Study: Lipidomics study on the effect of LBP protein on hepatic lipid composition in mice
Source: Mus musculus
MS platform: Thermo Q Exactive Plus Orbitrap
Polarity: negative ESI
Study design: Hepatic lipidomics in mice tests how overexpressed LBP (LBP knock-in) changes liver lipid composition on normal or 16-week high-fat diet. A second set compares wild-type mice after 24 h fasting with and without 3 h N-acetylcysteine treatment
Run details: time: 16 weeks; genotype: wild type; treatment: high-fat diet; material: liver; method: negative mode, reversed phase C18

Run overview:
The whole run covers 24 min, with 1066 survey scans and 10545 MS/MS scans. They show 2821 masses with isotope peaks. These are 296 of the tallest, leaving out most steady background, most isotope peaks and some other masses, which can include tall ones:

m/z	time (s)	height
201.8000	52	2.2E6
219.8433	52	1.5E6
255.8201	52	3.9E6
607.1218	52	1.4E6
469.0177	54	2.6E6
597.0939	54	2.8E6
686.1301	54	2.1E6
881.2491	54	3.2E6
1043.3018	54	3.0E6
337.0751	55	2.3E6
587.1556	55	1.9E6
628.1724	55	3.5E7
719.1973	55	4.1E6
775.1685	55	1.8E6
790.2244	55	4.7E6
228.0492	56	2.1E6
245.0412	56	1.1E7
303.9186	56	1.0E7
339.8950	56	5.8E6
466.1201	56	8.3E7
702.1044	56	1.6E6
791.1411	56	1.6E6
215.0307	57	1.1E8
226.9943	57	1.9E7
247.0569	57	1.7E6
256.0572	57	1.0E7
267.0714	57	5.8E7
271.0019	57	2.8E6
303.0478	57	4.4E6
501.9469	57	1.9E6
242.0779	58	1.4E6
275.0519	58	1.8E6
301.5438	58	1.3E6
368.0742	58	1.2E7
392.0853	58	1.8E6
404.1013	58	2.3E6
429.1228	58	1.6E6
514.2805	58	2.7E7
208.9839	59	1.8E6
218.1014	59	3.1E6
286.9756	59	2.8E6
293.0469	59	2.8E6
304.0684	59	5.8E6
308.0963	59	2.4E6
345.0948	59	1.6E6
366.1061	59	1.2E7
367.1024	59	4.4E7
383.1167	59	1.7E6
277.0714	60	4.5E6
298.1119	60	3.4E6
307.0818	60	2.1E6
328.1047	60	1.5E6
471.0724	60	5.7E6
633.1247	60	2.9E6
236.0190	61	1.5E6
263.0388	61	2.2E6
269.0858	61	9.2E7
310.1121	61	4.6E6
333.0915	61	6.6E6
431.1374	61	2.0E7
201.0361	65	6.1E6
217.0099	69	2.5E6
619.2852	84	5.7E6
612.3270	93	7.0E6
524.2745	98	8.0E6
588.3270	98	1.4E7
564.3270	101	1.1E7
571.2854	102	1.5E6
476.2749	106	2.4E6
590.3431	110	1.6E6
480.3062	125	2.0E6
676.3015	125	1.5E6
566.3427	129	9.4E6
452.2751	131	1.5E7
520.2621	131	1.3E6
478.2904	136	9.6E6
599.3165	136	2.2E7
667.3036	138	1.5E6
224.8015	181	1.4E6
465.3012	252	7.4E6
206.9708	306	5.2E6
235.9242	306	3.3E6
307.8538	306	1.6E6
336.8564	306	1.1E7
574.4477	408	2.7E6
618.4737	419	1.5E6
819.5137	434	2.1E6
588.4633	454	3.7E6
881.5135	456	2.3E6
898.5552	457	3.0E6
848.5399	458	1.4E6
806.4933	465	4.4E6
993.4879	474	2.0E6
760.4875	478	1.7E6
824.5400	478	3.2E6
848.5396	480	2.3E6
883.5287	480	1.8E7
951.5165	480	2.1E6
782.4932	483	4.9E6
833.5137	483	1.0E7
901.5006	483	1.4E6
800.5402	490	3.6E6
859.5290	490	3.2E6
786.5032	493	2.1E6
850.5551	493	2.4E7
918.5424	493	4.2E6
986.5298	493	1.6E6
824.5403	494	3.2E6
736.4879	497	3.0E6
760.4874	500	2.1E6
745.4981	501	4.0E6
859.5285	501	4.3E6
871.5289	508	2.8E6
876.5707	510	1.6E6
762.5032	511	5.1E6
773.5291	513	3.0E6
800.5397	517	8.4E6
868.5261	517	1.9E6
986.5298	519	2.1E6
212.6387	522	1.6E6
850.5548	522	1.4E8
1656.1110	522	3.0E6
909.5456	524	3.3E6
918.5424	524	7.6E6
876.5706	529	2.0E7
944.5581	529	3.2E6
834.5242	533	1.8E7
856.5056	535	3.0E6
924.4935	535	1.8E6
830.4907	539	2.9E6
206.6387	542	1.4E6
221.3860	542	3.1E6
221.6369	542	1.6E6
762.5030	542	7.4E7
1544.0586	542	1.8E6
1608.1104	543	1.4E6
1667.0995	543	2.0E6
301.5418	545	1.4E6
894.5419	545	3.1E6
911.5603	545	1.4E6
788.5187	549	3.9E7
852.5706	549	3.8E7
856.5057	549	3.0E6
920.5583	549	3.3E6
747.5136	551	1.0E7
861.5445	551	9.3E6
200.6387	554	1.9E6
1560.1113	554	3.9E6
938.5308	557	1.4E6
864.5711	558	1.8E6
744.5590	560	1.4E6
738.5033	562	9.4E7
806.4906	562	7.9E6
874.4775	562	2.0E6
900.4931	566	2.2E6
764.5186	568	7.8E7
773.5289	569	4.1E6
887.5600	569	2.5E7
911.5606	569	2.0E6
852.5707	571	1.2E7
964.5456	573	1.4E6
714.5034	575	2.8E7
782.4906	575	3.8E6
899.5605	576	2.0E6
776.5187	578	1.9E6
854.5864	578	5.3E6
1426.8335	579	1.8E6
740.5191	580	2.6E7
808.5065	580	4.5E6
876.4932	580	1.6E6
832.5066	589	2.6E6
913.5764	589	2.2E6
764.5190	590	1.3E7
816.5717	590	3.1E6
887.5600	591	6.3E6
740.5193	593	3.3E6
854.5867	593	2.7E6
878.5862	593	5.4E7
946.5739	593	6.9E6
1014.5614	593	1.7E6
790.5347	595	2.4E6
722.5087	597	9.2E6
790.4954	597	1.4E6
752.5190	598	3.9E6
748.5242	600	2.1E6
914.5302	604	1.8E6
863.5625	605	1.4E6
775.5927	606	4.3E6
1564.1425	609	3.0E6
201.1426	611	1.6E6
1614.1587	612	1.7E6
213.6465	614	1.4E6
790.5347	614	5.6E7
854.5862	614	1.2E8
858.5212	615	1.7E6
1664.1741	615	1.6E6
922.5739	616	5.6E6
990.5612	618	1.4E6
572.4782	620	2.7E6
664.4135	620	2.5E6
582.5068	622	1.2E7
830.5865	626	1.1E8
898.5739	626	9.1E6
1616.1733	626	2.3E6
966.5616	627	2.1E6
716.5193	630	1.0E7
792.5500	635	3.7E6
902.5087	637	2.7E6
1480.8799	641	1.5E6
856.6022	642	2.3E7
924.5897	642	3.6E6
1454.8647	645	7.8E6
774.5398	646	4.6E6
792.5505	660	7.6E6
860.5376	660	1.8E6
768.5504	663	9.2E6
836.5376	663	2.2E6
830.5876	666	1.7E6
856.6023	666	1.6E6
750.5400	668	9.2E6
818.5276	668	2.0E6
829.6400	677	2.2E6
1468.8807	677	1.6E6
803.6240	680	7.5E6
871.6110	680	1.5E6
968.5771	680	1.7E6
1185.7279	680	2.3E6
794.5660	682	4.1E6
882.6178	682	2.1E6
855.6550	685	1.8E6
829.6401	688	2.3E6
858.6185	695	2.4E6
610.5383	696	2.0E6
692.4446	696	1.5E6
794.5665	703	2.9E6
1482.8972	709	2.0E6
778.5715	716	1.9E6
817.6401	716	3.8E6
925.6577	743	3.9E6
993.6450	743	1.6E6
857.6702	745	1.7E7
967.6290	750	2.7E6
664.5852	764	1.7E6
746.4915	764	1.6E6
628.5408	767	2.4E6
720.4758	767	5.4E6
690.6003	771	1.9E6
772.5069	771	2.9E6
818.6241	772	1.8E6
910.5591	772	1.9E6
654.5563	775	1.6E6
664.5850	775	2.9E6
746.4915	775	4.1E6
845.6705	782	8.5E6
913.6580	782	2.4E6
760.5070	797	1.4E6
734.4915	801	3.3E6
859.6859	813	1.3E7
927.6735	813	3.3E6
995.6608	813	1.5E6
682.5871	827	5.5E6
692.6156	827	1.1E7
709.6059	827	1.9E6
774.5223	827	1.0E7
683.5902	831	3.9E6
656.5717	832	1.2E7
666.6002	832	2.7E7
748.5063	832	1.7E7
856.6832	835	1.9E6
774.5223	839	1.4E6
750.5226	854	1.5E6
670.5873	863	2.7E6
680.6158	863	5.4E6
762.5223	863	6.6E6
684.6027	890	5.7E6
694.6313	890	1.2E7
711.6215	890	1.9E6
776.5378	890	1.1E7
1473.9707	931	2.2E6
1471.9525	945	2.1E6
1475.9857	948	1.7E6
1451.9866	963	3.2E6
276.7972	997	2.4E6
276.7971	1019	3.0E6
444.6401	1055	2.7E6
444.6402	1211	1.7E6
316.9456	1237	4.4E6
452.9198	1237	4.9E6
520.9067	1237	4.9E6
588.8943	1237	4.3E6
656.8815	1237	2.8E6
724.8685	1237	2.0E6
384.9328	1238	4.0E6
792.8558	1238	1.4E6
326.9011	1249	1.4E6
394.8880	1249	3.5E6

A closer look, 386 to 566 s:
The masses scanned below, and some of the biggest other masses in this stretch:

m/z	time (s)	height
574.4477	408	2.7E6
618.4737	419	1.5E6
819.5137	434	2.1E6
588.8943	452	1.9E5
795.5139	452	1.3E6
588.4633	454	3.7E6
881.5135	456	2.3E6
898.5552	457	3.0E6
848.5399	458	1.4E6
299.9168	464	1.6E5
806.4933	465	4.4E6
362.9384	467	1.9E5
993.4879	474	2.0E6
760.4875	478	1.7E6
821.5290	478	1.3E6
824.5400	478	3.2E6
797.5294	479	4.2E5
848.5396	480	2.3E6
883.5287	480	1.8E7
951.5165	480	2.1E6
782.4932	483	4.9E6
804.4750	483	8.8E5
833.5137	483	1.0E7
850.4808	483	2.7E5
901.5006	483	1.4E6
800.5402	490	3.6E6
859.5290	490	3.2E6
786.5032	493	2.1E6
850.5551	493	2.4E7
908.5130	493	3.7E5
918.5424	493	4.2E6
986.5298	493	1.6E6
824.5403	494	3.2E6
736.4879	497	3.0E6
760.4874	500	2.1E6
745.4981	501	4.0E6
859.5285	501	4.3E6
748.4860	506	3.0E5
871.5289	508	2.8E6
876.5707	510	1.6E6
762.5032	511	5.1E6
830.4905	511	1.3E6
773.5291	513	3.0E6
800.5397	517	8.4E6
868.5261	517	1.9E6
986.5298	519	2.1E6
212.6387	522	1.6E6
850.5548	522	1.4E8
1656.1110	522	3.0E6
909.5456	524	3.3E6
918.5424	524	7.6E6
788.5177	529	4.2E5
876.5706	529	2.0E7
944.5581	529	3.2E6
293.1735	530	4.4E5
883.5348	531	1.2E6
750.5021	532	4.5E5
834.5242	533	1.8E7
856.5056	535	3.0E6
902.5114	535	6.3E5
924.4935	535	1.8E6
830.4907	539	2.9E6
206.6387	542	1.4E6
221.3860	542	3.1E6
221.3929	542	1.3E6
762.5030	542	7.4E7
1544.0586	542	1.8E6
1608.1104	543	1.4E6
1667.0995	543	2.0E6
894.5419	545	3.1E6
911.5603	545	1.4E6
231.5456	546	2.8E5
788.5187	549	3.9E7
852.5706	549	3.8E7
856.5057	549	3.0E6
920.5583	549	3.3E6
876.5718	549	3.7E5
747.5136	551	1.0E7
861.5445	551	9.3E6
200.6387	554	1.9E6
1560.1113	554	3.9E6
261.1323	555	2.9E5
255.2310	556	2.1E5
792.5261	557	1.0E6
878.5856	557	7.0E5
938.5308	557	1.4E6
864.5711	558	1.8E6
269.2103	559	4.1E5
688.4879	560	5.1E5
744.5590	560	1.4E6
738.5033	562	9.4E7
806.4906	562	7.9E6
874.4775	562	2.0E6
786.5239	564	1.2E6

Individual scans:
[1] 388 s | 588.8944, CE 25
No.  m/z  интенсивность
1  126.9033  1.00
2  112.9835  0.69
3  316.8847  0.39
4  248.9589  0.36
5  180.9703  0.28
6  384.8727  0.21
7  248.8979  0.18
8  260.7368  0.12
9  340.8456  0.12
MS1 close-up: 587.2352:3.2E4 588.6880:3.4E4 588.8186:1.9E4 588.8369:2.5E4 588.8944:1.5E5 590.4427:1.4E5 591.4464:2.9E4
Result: Likely inorganic or metal-containing ion. Confidence 0.80.

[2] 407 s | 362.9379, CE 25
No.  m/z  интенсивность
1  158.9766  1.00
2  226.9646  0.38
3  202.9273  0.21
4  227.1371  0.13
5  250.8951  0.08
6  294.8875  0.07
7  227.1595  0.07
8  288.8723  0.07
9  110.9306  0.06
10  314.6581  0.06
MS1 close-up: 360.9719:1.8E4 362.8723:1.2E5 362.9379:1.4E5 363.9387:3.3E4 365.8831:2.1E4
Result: Likely inorganic or metal-containing ion. Confidence 0.80.

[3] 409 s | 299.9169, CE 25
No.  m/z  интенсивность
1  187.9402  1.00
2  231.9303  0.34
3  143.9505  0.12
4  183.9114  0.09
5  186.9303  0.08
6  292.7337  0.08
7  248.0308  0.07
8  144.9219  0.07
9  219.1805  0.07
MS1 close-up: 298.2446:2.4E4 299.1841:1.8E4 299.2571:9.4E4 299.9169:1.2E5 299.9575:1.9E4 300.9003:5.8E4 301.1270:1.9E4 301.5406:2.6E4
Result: Likely inorganic or metal-containing ion. Confidence 0.80.

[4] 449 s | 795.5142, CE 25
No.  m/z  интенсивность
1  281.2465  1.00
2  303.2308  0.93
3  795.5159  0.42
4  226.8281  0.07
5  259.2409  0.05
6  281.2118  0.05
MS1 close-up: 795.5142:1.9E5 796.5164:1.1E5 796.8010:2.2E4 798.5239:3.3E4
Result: Tentative composition C44H76O10P-.
Fragment ions:
  259.2409 C19H31-
  281.2465 C18H33O2-
  303.2308 C20H31O2-
  795.5159 C44H76O10P- (precursor)

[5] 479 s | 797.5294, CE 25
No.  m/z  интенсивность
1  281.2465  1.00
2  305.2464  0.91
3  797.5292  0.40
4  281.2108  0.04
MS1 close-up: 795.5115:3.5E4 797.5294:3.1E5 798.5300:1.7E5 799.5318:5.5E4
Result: Likely formula C44H79O10P ([M-H]-, ion C44H78O10P-). Confidence 1.00. Class: Glycerophospholipids.
Fragment ions:
  281.2108 C17H29O3-
  281.2465 C18H33O2-
  305.2464 C20H33O2-
  797.5292 C44H78O10P- (precursor)

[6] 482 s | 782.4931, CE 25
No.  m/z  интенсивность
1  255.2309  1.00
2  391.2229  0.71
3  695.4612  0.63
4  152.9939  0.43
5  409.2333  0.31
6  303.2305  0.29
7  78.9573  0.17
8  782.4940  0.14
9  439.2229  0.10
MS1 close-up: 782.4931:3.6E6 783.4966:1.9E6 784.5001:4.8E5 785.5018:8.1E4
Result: PS 16:0_20:4, C42H74NO10P, [M-H]-; phosphatidylserine by its class-specific fragments.
Fragment ions:
  152.9939 C3H6O5P-
  255.2309 C16H31O2-
  303.2305 C20H31O2-
  391.2229 C19H36O6P-
  409.2333 C19H38O7P-
  439.2229 C23H36O6P-
  695.4612 C39H68O8P- (C3H5NO2 lost)
  782.4940 C42H73NO10P- (precursor)

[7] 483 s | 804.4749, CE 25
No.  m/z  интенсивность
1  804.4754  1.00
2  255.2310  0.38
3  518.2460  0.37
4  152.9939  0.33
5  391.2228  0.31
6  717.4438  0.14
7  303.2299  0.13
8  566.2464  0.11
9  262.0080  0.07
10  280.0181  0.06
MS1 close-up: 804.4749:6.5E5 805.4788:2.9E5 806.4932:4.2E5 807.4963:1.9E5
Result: Elutes with scan 6, and together they fit one molecule, C42H74NO10P, as [M-H]- there and [M+Na-2H]- here. The ion is then C42H72NNaO10P-.
Fragment ions:
  255.2310 C16H31O2-
  262.0080 C6H10NNaO7P-
  280.0181 C6H12NNaO8P-
  303.2299 C20H31O2-
  518.2460 C22H42NNaO9P-
  804.4754 C42H72NNaO10P- (precursor)

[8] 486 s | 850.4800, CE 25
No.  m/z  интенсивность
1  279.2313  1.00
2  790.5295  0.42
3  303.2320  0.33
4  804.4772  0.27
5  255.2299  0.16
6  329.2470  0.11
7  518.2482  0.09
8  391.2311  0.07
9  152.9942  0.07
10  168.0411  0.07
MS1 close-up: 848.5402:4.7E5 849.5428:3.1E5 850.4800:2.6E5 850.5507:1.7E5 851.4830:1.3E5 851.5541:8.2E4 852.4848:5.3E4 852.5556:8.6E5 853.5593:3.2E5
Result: Appears at about the same time as scan 6, and together they fit one molecule, C42H74NO10P, as [M-H]- there and [M-H+HCOONa]- here. From this scan alone: Composition C43H72F3NO10P-; not identified further. Confidence 0.92. Class: Glycerophospholipids. This ion alone may not settle the call.
Fragment ions:
  168.0411 C4H11NO4P-
  303.2320 C17H32FO3-

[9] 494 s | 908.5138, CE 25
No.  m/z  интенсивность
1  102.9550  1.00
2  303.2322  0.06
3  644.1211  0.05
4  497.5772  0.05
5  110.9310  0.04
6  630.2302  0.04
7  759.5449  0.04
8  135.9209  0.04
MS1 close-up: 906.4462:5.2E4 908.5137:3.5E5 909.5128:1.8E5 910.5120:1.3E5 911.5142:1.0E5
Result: Tentative composition C47H81ClNNaO10P-. This ion alone may not settle the call. Confidence 0.68.

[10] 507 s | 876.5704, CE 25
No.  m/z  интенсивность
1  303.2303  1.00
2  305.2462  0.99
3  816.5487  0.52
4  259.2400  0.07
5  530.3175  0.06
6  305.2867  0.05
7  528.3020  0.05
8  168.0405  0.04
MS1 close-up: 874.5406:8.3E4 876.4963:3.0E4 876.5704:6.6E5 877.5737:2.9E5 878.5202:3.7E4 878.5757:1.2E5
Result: phosphatidylcholine; PC 20:3_20:4; C48H82NO8P; [M+HCOO]-.
Fragment ions:
  303.2303 C20H31O2-
  305.2462 C20H33O2-
  816.5487 C47H79NO8P- (C2H4O2 lost)

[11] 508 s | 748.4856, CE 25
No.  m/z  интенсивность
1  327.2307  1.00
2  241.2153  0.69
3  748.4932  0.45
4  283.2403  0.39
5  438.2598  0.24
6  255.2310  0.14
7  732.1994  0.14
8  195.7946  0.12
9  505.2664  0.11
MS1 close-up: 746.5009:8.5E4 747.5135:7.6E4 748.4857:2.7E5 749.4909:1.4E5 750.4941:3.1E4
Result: Likely formula C42H72NO8P ([M-H]-, ion C42H71NO8P-). Confidence 0.97. Class: Glycerophospholipids.
Fragment ions:
  241.2153 C15H29O2-
  255.2310 C16H31O2-
  283.2403 C21H31-
  327.2307 C22H31O2-
  438.2598 C20H41NO7P-
  748.4932 C42H71NO8P- (precursor)

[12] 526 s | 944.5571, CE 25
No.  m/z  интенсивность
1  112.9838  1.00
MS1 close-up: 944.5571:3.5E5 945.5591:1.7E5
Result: Composition C50H84NNaO12P-; not identified further. This ion alone may not settle the call. Confidence 0.92.
Fragment ions:
  112.9838 C2H2NaO4-

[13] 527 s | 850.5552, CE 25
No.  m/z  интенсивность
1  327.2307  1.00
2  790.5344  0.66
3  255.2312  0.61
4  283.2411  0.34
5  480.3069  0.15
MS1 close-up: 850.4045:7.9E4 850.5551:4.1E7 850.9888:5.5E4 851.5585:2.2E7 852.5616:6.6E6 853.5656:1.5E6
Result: PC 16:0_22:6, C46H80NO8P, [M+HCOO]-; phosphatidylcholine by its class-specific fragments.
Fragment ions:
  255.2312 C16H31O2-
  283.2411 C21H31-
  327.2307 C22H31O2-
  790.5344 C45H77NO8P- (C2H4O2 lost)

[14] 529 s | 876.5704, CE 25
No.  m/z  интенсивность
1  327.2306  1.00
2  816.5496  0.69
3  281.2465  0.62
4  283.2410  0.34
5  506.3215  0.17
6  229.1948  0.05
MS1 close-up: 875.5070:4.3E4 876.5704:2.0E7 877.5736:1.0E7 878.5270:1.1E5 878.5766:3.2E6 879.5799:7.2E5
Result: Lipid: PC 18:1_22:6 (C48H82NO8P, [M+HCOO]-). Chain lengths come from the fragments; sn-positions and double-bond positions are open.
Fragment ions:
  229.1948 C17H25-
  281.2465 C18H33O2-
  283.2410 C21H31-
  327.2306 C22H31O2-
  506.3215 C25H49NO7P-
  816.5496 C47H79NO8P- (C2H4O2 lost)

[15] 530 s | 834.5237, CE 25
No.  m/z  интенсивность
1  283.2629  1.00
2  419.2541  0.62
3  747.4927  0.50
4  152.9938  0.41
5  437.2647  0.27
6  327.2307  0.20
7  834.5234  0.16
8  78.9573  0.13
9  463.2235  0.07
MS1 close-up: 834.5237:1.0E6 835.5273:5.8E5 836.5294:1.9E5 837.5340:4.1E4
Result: phosphatidylserine; PS 18:0_22:6; C46H78NO10P; [M-H]-. Chain lengths come from the fragments; sn-positions and double-bond positions are open.
Fragment ions:
  152.9938 C3H6O5P-
  283.2629 C18H35O2-
  327.2307 C22H31O2-
  419.2541 C21H40O6P-
  437.2647 C21H42O7P-
  747.4927 C43H72O8P- (C3H5NO2 lost)
  834.5234 C46H77NO10P- (precursor)

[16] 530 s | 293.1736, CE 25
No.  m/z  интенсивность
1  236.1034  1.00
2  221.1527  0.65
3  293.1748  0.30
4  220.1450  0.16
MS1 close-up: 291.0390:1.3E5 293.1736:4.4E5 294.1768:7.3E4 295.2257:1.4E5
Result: Likely formula C17H26O4 ([M-H]-, ion C17H25O4-). Confidence 0.98.
Structure candidates for C17H26O4 [M-H]-, most likely first:
  CC(C)(C)C1=CC(O)(CCC(=O)O)C=C(C(C)(C)C)C1=O, p=0.37
  CCOC(=O)C1=CC(O)(C(C)(C)C)C(=O)C(C(C)(C)C)=C1, p=0.04
  (3,5-ditert-butyl-4-hydroxyphenyl) 3-hydroxypropanoate, CC(C)(C)c1cc(OC(=O)CCO)cc(C(C)(C)C)c1O, p=0.04
  something else, p=0.55
Fragment ions:
  220.1450 C14H20O2-•
  221.1527 C14H21O2- (C3H4O2 lost)
  236.1034 C13H16O4-•
  293.1748 C17H25O4- (precursor)

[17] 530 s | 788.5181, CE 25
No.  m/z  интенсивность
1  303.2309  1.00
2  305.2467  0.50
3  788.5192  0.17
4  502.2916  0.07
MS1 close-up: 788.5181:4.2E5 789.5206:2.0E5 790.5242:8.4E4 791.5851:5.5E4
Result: Likely formula C45H76NO8P ([M-H]-, ion C45H75NO8P-). Confidence 0.99. Class: Glycerophospholipids.
Fragment ions:
  303.2309 C20H31O2-
  305.2467 C20H33O2-
  502.2916 C25H45NO7P-
  788.5192 C45H75NO8P- (precursor)

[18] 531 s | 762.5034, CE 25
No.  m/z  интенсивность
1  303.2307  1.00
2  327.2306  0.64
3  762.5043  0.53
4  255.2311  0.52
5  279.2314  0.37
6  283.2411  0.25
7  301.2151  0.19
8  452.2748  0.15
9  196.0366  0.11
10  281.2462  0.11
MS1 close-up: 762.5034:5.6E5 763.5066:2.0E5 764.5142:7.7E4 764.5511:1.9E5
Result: Level 3: PE 38:6 | C43H74NO8P | [M-H]-.
Fragment ions:
  196.0366 C5H11NO5P-
  255.2311 C16H31O2-
  279.2314 C18H31O2-
  281.2462 C18H33O2-
  283.2411 C21H31-
  301.2151 C20H29O2-
  303.2307 C20H31O2-
  327.2306 C22H31O2-
  452.2748 C21H43NO7P-
  762.5043 C43H73NO8P- (precursor)

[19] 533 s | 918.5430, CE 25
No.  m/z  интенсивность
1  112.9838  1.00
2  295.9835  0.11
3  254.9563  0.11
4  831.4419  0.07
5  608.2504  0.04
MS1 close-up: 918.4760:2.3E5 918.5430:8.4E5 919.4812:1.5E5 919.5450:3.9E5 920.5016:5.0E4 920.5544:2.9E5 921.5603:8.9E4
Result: Elutes with scan 13, and the two masses fit one molecule, C46H80NO8P, as [M+HCOO]- there and [M+HCOO+HCOONa]- here. So this ion is probably C48H82NNaO12P-.
Fragment ions:
  112.9838 C2H2NaO4-

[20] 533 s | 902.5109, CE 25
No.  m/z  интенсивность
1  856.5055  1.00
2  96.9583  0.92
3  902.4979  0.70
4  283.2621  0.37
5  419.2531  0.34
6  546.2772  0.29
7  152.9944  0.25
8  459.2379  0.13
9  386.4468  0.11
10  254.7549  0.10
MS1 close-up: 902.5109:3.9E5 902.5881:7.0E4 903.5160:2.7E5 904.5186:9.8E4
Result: Appears at about the same time as scan 15, and the two masses fit one molecule, C46H78NO10P, as [M-H]- there and [M-H+HCOONa]- here. The ion is then C47H78NNaO12P-.
Fragment ions:
  283.2621 C18H35O2-
  459.2379 C29H33NO4-•
  546.2772 C24H46NNaO9P-
  856.5055 C46H76NNaO10P- (CH2O2 lost)

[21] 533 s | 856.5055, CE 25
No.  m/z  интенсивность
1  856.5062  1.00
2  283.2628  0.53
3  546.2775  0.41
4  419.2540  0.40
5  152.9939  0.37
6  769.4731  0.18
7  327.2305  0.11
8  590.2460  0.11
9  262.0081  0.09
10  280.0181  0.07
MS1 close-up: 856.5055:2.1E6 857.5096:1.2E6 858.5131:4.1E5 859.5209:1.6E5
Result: Elutes with scan 15, and the two masses fit one molecule, C46H78NO10P, as [M-H]- there and [M+Na-2H]- here. So this ion is probably C46H76NNaO10P-.
Fragment ions:
  262.0081 C6H10NNaO7P-
  280.0181 C6H12NNaO8P-
  283.2628 C18H35O2-
  327.2305 C22H31O2-
  546.2775 C24H46NNaO9P-
  856.5062 C46H76NNaO10P- (precursor)

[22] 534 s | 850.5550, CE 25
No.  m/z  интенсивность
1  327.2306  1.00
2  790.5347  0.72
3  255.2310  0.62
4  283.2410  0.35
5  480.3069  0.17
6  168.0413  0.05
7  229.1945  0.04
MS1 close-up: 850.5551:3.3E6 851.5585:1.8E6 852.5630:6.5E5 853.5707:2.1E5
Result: The fragments point to phosphatidylcholine: PC 16:0_22:6, C46H80NO8P, [M+HCOO]-. Chain lengths come from the fragments; sn-positions and double-bond positions are open.
Fragment ions:
  168.0413 C4H11NO4P-
  229.1945 C17H25-
  255.2310 C16H31O2-
  283.2410 C21H31-
  327.2306 C22H31O2-
  790.5347 C45H77NO8P- (C2H4O2 lost)

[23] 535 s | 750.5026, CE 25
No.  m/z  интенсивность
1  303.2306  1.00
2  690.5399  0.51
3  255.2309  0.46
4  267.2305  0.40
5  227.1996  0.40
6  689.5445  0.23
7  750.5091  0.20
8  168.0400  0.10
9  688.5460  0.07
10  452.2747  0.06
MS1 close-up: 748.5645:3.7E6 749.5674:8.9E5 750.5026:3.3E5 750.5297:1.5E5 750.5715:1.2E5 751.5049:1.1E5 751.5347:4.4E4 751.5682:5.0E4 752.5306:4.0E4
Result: Likely formula C42H74NO8P ([M-H]-, ion C42H73NO8P-). Confidence 0.92. Class: Glycerophospholipids.
Fragment ions:
  227.1996 C14H27O2-
  255.2309 C16H31O2-
  267.2305 C17H31O2-
  303.2306 C20H31O2-
  452.2747 C21H43NO7P-
  750.5091 C42H73NO8P- (precursor)

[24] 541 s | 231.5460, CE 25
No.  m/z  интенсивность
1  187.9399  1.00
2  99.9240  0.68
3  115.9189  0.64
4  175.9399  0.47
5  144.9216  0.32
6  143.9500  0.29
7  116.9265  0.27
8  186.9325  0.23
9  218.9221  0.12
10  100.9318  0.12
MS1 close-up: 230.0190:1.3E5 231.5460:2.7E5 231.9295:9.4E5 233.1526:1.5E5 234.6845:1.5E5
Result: Likely inorganic or metal-containing ion. Confidence 0.65. The spectrum may be mixed.

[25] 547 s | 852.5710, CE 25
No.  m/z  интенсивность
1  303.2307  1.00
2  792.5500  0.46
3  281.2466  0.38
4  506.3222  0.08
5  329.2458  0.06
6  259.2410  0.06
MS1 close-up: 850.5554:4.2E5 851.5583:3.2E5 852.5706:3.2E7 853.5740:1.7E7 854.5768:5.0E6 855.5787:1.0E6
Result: Fragments are those of a phosphatidylcholine. Mass fits PC 18:1_20:4, C46H82NO8P, as [M+HCOO]-. Chain lengths come from the fragments; sn-positions and double-bond positions are open.
Fragment ions:
  259.2410 C19H31-
  281.2466 C18H33O2-
  303.2307 C20H31O2-
  329.2458 C22H33O2-
  506.3222 C25H49NO7P-
  792.5500 C45H79NO8P- (C2H4O2 lost)

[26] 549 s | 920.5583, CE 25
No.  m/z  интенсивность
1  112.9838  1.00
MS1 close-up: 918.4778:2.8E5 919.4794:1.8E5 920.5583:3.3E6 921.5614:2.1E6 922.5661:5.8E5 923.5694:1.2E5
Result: Comes out with scan 25, and the two masses fit one molecule, C46H82NO8P, as [M+HCOO]- there and [M+HCOO+HCOONa]- here. So this ion is probably C48H84NNaO12P-.
Fragment ions:
  112.9838 C2H2NaO4-

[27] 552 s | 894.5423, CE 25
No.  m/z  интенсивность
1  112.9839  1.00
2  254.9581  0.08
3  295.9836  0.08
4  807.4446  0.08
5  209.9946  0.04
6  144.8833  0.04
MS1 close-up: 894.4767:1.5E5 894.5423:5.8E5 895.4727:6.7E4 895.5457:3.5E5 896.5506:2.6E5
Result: Tentative composition C46H82NNaO12P-. This ion alone may not settle the call. Confidence 0.54.
Fragment ions:
  112.9839 C2H2NaO4-
  209.9946 C8H5NO4P-

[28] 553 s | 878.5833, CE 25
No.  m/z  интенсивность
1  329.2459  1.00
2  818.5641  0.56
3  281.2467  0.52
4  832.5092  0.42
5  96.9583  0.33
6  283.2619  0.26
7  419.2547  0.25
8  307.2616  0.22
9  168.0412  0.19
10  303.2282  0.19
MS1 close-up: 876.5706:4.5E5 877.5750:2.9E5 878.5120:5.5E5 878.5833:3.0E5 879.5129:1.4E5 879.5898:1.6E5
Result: Likely formula C48H84NO8P ([M+HCOO]-, ion C49H85NO10P-). Confidence 0.90. Class: Glycerophospholipids. A better scan would help confirm this. The spectrum may be mixed.
Fragment ions:
  168.0412 C4H11NO4P-
  281.2467 C18H33O2-
  283.2619 C18H35O2-
  307.2616 C20H35O2-
  329.2459 C22H33O2-
  818.5641 C47H81NO8P- (C2H4O2 lost)

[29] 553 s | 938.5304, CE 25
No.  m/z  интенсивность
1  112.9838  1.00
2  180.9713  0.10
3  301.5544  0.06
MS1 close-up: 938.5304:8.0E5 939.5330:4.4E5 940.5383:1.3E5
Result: A weak lead: PS 39:4, C45H80NO10P, [M+CF3COO]-. This ion alone may not settle the call. Confidence 0.66.
Fragment ions:
  180.9713 CH4F2O6P-

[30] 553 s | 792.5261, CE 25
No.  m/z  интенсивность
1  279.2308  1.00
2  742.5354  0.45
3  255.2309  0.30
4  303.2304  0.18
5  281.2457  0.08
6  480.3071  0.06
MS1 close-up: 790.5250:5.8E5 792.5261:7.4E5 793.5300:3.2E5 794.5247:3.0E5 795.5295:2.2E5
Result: A weak lead: PC 34:2, C42H80NO8P, [M+Cl]-. Confidence 0.53.
Fragment ions:
  255.2309 C16H31O2-
  279.2308 C18H31O2-
  281.2457 C18H33O2-
  303.2304 C20H31O2-

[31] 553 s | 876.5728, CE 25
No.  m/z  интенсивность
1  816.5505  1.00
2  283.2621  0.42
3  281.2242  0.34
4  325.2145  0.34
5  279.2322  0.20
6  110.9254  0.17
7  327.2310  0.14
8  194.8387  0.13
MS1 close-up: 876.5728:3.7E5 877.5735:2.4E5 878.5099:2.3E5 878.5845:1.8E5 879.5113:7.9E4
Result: A weak lead: PC 40:7, C48H82NO8P, [M+HCOO]-. Confidence 0.55.
Fragment ions:
  283.2621 C18H35O2-
  325.2145 C22H29O2-
  327.2310 C22H31O2-
  816.5505 C47H79NO8P- (C2H4O2 lost)

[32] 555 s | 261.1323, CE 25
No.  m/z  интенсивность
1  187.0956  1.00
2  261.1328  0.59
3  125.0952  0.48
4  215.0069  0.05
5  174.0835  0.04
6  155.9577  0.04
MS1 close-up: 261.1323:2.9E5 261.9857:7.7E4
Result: Tentative composition C12H21O6-. A better scan would help confirm this. Confidence 0.83.
Fragment ions:
  125.0952 C8H13O- (C4H8O5 lost)
  187.0956 C9H15O4- (C3H6O2 lost)
  261.1328 C12H21O6- (precursor)

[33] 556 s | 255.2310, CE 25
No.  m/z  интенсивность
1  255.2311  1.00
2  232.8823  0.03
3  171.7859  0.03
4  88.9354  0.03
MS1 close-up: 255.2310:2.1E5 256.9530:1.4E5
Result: Tentative composition C16H31O2-. A better scan would help confirm this.

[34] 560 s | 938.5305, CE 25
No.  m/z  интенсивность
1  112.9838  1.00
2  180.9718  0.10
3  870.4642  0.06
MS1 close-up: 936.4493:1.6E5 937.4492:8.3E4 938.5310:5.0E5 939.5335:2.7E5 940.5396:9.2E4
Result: Probably PS 39:4, C45H80NO10P, as [M+CF3COO]-. This ion alone may not settle the call. Confidence 0.71.

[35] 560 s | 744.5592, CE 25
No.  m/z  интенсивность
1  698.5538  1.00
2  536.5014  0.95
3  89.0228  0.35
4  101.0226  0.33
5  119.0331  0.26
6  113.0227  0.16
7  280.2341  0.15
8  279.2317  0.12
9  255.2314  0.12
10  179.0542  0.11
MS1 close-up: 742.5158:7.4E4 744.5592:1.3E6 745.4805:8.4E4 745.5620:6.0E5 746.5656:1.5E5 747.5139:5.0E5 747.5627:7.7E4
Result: Composition C41H78NO10-; not identified further. Confidence 0.97.
Fragment ions:
  89.0228 C3H5O3-
  113.0227 C5H5O3-
  119.0331 C4H7O4-
  179.0542 C6H11O6-
  255.2314 C16H31O2-
  279.2317 C18H31O2-
  536.5014 C34H66NO3-
  698.5538 C40H76NO8- (CH2O2 lost)

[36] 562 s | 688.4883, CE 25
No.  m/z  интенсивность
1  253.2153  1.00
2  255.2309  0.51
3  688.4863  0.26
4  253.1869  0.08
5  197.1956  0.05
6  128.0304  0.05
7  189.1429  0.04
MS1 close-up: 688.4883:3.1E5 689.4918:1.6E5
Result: A weak lead: PE 32:1, C37H72NO8P, [M-H]-. Confidence 0.68.
Fragment ions:
  253.2153 C16H29O2-
  255.2309 C16H31O2-
  688.4863 C37H71NO8P- (precursor)

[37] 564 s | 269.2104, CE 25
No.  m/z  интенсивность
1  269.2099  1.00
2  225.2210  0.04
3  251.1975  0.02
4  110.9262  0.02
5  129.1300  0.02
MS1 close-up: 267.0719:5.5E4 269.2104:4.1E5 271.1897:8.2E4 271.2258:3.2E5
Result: Likely formula C16H30O3 ([M-H]-, ion C16H29O3-).

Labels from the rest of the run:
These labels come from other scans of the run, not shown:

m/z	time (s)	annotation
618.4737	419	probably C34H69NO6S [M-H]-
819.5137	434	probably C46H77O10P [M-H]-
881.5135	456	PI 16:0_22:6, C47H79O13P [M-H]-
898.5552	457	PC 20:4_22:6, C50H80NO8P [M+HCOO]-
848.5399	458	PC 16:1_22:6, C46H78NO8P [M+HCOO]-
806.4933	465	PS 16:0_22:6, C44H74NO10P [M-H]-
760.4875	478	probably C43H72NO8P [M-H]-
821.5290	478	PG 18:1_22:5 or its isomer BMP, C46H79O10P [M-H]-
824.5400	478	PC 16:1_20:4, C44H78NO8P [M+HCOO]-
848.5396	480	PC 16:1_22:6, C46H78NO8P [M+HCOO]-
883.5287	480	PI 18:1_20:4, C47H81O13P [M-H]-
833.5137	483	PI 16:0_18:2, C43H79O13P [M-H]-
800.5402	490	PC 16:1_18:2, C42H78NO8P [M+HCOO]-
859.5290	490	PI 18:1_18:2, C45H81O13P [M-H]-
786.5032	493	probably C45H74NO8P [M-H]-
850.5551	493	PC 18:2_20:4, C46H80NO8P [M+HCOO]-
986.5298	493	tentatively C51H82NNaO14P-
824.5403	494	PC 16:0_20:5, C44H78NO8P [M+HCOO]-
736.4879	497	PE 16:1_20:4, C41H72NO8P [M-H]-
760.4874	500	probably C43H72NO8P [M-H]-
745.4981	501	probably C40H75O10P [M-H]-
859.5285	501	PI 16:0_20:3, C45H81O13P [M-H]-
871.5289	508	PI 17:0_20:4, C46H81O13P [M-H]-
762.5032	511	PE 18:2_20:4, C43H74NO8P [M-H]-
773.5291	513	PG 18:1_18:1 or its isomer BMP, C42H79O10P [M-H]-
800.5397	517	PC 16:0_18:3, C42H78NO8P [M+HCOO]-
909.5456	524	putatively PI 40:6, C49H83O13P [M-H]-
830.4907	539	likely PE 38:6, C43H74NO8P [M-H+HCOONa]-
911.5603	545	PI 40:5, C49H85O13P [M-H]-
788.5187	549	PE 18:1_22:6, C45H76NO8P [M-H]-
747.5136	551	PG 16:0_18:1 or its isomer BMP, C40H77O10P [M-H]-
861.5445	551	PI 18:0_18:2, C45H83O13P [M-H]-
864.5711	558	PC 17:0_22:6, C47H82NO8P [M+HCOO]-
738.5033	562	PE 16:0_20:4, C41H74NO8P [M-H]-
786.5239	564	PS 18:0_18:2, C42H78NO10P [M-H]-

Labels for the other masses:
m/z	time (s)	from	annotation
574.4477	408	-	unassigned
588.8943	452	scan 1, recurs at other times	probably an inorganic or metal-containing ion (perhaps background, or a peak's tail)
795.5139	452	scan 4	tentatively C44H76O10P-
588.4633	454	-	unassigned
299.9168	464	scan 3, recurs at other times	probably an inorganic or metal-containing ion (perhaps background, or a peak's tail)
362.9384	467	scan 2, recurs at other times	probably an inorganic or metal-containing ion (perhaps background, or a peak's tail)
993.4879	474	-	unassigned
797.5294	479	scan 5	probably C44H79O10P [M-H]-
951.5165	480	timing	probably [M-H+HCOONa]- of the molecule that gives 883.5287 (PI 18:1_20:4)
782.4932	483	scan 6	PS 16:0_20:4, C42H74NO10P [M-H]-
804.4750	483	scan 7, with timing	probably [M+Na-2H]- of the molecule that gives 782.4932 (PS 16:0_20:4)
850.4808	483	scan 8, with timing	probably C43H72F3NO10P-, though it may just be [M-H+HCOONa]- of the molecule that gives 782.4932 (PS 16:0_20:4)
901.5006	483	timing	probably [M-H+HCOONa]- of the molecule that gives 833.5137 (PI 16:0_18:2)
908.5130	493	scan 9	tentatively C47H81ClNNaO10P-
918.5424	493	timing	probably [M+HCOO+HCOONa]- of the molecule that gives 850.5551 (PC 18:2_20:4)
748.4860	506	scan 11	probably C42H72NO8P [M-H]-
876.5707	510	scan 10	PC 20:3_20:4, C48H82NO8P [M+HCOO]-
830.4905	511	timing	probably [M-H+HCOONa]- of the molecule that gives 762.5032 (PE 18:2_20:4)
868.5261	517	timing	probably [M+HCOO+HCOONa]- of the molecule that gives 800.5397 (PC 16:0_18:3)
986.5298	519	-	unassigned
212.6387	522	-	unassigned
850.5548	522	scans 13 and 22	PC 16:0_22:6, C46H80NO8P [M+HCOO]-
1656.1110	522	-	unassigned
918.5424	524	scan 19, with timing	probably [M+HCOO+HCOONa]- of the molecule that gives 850.5548 (PC 16:0_22:6)
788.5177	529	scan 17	probably C45H76NO8P [M-H]-
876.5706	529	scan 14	PC 18:1_22:6, C48H82NO8P [M+HCOO]-
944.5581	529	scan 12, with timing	probably [M+HCOO+HCOONa]- of the molecule that gives 876.5706 (PC 18:1_22:6)
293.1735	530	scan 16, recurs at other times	probably C17H26O4 [M-H]- (perhaps background, or a peak's tail)
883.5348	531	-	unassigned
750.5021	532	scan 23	probably C42H74NO8P [M-H]-
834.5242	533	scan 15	PS 18:0_22:6, C46H78NO10P [M-H]-
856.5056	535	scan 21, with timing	probably [M+Na-2H]- of the molecule that gives 834.5242 (PS 18:0_22:6)
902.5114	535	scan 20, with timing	probably [M-H+HCOONa]- of the molecule that gives 834.5242 (PS 18:0_22:6)
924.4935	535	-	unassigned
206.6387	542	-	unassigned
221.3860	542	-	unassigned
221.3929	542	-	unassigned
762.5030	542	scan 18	PE 38:6, C43H74NO8P [M-H]-
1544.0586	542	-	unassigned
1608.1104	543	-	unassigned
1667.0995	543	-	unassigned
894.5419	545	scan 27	tentatively C46H82NNaO12P-
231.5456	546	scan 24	probably an inorganic or metal-containing ion
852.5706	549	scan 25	PC 18:1_20:4, C46H82NO8P [M+HCOO]-
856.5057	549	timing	probably [M-H+HCOONa]- of the molecule that gives 788.5187 (PE 18:1_22:6)
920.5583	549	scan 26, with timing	probably [M+HCOO+HCOONa]- of the molecule that gives 852.5706 (PC 18:1_20:4)
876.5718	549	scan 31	tentatively PC 40:7, C48H82NO8P [M+HCOO]-
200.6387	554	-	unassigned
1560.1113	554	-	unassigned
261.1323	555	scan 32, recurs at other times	tentatively C12H21O6- (perhaps background, or a peak's tail)
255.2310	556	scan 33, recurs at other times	tentatively C16H31O2- (perhaps background, or a peak's tail)
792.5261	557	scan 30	tentatively PC 34:2, C42H80NO8P [M+Cl]-
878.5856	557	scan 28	probably C48H84NO8P [M+HCOO]- (the spectrum may be mixed)
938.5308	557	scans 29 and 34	likely PS 39:4, C45H80NO10P [M+CF3COO]-
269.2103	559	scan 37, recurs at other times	probably C16H30O3 [M-H]- (perhaps background, or a peak's tail)
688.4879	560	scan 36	tentatively PE 32:1, C37H72NO8P [M-H]-
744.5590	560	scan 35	C41H78NO10-
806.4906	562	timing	probably [M-H+HCOONa]- of the molecule that gives 738.5033 (PE 16:0_20:4)
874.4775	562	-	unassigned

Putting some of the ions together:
- At 480 s, 2 masses probably come from one molecule, PI 18:1_20:4 (C47H81O13P): 883.5287 [M-H]- and 951.5165 [M-H+HCOONa]-.
- At 483 s, 2 masses probably come from one molecule, PS 16:0_20:4 (C42H74NO10P): 782.4932 [M-H]- and 804.4750 [M+Na-2H]-.
- At 483 s, 2 masses probably come from one molecule, PI 16:0_18:2 (C43H79O13P): 833.5137 [M-H]- and 901.5006 [M-H+HCOONa]-.
- At 493 s, 2 masses probably come from one molecule, PC 18:2_20:4 (C46H80NO8P): 850.5551 [M+HCOO]- and 918.5424 [M+HCOO+HCOONa]-.
- At 511 s, 2 masses probably come from one molecule, PE 18:2_20:4 (C43H74NO8P): 762.5032 [M-H]- and 830.4905 [M-H+HCOONa]-.
- At 517 s, 2 masses probably come from one molecule, PC 16:0_18:3 (C42H78NO8P): 800.5397 [M+HCOO]- and 868.5261 [M+HCOO+HCOONa]-.
- At 522 s, 2 masses probably come from one molecule, PC 16:0_22:6 (C46H80NO8P): 850.5548 [M+HCOO]- and 918.5424 [M+HCOO+HCOONa]-.
- At 529 s, 2 masses probably come from one molecule, PC 18:1_22:6 (C48H82NO8P): 876.5706 [M+HCOO]- and 944.5581 [M+HCOO+HCOONa]-.
- At 533 s, 3 masses probably come from one molecule, PS 18:0_22:6 (C46H78NO10P): 834.5242 [M-H]-, 856.5056 [M+Na-2H]- and 902.5114 [M-H+HCOONa]-.
- At 549 s, 2 masses probably come from one molecule, PC 18:1_20:4 (C46H82NO8P): 852.5706 [M+HCOO]- and 920.5583 [M+HCOO+HCOONa]-.
- At 549 s, 2 masses probably come from one molecule, PE 18:1_22:6 (C45H76NO8P): 788.5187 [M-H]- and 856.5057 [M-H+HCOONa]-.
- At 562 s, 2 masses probably come from one molecule, PE 16:0_20:4 (C41H74NO8P): 738.5033 [M-H]- and 806.4906 [M-H+HCOONa]-.